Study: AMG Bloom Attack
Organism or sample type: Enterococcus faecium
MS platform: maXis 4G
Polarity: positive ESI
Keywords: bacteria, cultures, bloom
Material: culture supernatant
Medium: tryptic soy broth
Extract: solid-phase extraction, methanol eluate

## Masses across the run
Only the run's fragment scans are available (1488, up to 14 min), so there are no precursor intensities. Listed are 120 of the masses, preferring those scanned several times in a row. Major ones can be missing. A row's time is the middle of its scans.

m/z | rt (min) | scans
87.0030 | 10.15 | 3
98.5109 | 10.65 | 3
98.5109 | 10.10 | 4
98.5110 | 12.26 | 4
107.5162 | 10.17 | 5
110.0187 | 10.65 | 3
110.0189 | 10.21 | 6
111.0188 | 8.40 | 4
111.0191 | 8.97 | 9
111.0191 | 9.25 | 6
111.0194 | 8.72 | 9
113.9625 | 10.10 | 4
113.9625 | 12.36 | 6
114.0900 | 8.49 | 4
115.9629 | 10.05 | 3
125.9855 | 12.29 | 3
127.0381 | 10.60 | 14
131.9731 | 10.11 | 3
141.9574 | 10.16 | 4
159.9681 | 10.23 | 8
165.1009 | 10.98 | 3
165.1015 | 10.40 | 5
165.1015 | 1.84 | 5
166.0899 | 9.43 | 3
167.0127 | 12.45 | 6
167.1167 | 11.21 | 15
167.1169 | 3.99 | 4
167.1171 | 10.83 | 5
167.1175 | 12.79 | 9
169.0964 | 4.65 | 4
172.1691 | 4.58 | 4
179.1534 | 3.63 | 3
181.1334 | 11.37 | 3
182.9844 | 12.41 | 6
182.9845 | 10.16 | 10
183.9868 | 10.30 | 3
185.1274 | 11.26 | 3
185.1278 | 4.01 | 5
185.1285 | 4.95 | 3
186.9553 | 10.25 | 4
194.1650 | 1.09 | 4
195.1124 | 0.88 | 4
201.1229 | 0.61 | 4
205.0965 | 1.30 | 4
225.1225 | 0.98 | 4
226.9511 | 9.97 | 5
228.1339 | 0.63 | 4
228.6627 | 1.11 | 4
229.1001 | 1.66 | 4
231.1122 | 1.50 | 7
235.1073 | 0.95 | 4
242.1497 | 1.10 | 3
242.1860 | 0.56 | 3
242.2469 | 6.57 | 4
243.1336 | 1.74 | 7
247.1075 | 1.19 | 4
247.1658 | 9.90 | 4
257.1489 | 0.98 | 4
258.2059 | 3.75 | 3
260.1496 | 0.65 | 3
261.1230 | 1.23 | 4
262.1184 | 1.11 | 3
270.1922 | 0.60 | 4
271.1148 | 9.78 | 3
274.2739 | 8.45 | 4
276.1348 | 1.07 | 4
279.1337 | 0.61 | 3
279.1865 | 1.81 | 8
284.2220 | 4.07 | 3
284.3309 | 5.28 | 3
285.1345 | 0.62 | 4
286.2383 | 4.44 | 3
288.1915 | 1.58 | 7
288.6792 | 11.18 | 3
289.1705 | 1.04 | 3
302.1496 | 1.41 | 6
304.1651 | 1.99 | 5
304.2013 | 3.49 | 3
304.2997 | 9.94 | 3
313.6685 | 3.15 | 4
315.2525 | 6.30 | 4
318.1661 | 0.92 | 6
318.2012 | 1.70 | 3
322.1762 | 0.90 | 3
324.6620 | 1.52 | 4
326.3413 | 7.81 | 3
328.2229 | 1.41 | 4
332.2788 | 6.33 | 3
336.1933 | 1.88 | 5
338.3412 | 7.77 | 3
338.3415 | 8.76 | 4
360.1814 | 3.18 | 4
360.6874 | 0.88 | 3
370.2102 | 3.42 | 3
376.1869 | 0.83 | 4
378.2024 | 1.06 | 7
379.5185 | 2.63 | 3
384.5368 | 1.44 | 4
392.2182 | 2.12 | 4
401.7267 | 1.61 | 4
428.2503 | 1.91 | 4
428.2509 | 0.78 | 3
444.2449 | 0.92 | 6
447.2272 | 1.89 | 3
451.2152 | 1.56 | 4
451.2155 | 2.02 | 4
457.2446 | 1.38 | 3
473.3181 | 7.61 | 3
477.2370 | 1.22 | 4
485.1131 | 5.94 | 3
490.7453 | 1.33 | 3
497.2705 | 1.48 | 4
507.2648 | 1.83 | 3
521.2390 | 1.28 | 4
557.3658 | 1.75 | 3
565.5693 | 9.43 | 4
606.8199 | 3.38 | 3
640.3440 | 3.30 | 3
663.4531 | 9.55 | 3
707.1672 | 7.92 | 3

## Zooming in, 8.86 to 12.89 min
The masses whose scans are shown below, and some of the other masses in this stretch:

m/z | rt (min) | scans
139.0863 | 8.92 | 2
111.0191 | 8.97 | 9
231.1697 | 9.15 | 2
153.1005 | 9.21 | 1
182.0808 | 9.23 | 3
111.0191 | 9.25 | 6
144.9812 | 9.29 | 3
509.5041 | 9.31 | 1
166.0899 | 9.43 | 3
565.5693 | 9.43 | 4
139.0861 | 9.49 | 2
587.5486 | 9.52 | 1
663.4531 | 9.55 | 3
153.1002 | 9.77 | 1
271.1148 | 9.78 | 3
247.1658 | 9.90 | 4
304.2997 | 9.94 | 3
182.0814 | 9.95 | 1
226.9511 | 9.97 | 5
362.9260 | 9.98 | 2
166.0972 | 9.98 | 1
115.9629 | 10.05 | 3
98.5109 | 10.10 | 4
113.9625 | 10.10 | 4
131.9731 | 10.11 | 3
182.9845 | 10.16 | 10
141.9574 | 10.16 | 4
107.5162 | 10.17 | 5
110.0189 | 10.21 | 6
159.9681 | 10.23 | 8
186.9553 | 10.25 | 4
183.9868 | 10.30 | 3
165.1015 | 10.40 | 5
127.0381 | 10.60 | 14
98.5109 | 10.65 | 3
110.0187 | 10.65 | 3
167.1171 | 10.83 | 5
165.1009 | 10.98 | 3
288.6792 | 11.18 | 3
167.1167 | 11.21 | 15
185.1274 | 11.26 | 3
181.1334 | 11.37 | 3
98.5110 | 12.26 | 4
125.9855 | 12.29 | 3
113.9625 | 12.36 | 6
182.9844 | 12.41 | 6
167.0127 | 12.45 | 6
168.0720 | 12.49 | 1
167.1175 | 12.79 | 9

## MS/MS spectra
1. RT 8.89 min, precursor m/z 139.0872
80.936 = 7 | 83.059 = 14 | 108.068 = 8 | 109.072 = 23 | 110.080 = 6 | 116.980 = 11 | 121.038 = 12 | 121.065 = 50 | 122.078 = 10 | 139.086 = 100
Ion formula probably C7H11N2O+. This scan alone may not settle the call.

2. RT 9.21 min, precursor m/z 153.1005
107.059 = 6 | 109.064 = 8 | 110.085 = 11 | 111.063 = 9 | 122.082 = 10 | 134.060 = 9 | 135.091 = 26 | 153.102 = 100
Precursor loses C2H6O to 107.059. Small ions: 107.059 C6H7N2+. No formula scored well. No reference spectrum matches.

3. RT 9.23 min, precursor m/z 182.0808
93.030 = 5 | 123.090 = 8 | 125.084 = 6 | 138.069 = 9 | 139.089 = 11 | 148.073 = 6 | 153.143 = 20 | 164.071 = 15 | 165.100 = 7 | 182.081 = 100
Ion formula probably C9H12NO3+.

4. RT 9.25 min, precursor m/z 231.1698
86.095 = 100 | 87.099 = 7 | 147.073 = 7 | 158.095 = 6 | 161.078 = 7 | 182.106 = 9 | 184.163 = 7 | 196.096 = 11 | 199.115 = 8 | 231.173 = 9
C11H23N2O3+; most likely C11H22N2O3 as [M+H]+. No structure assigned. Likely class: Carboxylic acids and derivatives.
Ranked candidates for C11H22N2O3 [M+H]+:
Leucylvaline, CC(C)CC(N)C(=O)NC(C(=O)O)C(C)C: 0.12
other: 0.88
Fragment ions:
86.095 C5H12N+

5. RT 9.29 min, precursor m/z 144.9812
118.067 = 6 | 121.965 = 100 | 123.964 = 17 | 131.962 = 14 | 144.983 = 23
Reads as inorganic or metal-containing ion.

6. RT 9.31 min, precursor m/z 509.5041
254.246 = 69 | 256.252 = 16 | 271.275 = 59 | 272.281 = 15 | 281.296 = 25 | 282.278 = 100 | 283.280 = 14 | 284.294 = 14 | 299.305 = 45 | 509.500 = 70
Tentatively N-[2-(tetradecanoylamino)ethyl]hexadecanamide, CCCCCCCCCCCCCCCC(=O)NCCNC(=O)CCCCCCCCCCCCC or a related isomer (C32H64N2O2, [M+H]+). This scan alone may not settle the call.
Fragment ions:
254.246 C16H32NO+
282.278 C18H36NO+
284.294 C18H38NO+
299.305 C18H39N2O+
509.500 C32H65N2O2+ precursor

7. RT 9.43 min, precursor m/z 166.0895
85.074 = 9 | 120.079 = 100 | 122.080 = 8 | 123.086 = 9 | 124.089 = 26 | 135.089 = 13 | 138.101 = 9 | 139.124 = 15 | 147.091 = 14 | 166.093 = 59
No formula scored well. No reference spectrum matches.

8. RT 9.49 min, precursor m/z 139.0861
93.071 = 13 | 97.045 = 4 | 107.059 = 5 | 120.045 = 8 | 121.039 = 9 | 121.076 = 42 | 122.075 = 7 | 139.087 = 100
C7H11N2O+; most likely C7H10N2O as [M+H]+. No structure assigned. This scan alone may not settle the call.
Ranked candidates for C7H10N2O [M+H]+:
2-hydroxy-1-methyl-3,4-dihydro-2H-pyridine-5-carbonitrile, CN1C=C(C#N)CCC1O: 0.14
(5-cyclopropyl-1H-imidazol-2-yl)methanol, OCc1ncc(C2CC2)[nH]1: 0.05
6-methyl-6,7-dihydro-5H-pyrrolo[1,2-a]imidazol-7-ol, CC1Cn2ccnc2C1O: 0.04
other: 0.77
Fragment ions:
107.059 C6H7N2+
121.076 C7H9N2+
139.087 C7H11N2O+ precursor

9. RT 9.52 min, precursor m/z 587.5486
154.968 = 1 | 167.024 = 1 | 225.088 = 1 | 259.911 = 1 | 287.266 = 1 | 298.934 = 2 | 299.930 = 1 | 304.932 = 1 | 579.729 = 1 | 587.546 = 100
Ion formula C36H72N2NaO2+; adduct and structure open. This ion alone may not settle the call.

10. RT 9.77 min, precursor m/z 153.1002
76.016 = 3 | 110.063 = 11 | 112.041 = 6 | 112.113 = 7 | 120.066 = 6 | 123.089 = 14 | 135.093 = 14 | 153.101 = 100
Precursor loses CH2O to 123.089. No formula scored well. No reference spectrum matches.

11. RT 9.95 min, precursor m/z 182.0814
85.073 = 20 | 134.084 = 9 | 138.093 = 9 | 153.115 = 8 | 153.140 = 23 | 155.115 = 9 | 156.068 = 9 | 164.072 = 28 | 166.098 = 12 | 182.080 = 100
Ion formula probably C9H12NO3+. This scan alone may not settle the call.

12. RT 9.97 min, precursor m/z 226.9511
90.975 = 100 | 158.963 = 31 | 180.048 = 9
Reads as salt cluster ion.

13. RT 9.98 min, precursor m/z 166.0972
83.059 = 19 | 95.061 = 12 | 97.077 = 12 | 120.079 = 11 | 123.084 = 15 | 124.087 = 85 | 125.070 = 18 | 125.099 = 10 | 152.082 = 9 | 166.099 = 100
Precursor loses C2H2O to 124.087. Formula candidates: C8H12N3O+ 0.49. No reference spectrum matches.

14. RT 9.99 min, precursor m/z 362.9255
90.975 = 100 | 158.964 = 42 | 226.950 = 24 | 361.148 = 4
Reads as salt cluster ion.

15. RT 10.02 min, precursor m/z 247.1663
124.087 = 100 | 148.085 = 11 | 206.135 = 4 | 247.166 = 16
Ion formula probably C12H19N6+. This scan alone may not settle the call.
Fragment ions:
124.087 C6H10N3+
148.085 C8H10N3+
247.166 C12H19N6+ precursor

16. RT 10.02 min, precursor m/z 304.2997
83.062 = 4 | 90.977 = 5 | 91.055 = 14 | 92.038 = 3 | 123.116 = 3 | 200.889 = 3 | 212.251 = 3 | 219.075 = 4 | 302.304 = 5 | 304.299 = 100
Ion formula C21H38N+; adduct and structure open. This scan alone may not settle the call.

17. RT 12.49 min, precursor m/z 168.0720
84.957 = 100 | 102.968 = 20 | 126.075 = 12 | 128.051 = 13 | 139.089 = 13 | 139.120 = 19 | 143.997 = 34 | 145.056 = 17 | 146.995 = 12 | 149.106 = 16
No formula scored well. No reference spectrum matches.

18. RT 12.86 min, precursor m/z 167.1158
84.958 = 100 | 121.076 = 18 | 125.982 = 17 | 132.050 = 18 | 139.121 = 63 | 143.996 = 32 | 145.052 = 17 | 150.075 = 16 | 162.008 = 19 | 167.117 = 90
Precursor loses CO to 139.121. No formula scored well. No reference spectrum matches.

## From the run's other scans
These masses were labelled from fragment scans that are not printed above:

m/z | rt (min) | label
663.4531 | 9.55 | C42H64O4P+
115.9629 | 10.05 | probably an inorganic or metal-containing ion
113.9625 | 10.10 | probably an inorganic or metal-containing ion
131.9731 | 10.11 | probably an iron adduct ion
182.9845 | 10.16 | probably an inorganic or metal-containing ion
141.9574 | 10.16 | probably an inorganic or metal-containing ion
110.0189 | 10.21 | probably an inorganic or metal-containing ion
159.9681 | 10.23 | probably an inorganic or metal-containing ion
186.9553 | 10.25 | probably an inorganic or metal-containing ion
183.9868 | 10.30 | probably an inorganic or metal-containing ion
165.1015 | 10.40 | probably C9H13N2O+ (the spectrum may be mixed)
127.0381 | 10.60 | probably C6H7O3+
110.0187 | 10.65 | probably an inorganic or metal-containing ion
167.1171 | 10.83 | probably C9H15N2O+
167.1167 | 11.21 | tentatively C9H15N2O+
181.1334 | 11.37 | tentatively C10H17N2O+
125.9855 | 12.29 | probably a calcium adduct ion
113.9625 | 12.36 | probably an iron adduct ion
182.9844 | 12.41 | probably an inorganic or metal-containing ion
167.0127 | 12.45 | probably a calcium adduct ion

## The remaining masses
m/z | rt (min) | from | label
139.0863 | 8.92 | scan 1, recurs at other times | tentatively C7H11N2O+ (perhaps background, or a peak's tail)
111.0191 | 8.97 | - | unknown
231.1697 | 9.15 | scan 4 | probably C11H22N2O3 [M+H]+
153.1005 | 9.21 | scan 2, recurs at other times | unknown (perhaps background, or a peak's tail)
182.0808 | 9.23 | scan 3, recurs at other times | tentatively C9H12NO3+ (perhaps background, or a peak's tail)
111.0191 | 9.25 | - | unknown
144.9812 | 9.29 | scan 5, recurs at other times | probably an inorganic or metal-containing ion (perhaps background, or a peak's tail)
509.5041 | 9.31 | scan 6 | tentatively N-[2-(tetradecanoylamino)ethyl]hexadecanamide or an isomer, C32H64N2O2 [M+H]+, usually a lab contaminant
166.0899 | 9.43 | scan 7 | unknown
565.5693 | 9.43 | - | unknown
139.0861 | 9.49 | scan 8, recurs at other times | probably C7H10N2O [M+H]+ (perhaps background, or a peak's tail)
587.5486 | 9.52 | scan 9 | probably C36H72N2NaO2+
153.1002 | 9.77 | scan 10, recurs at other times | unknown (perhaps background, or a peak's tail)
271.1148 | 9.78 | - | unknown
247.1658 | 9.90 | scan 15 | tentatively C12H19N6+
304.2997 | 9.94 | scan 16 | probably C21H38N+
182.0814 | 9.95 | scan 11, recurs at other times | tentatively C9H12NO3+ (perhaps background, or a peak's tail)
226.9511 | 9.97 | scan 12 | probably a salt cluster ion
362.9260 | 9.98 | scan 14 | probably a salt cluster ion
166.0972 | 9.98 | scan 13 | unknown
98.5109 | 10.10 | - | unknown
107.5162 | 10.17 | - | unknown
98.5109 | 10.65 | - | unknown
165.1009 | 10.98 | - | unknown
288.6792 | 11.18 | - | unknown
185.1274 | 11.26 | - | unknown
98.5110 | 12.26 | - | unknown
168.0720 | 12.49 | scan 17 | unknown
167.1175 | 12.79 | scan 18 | unknown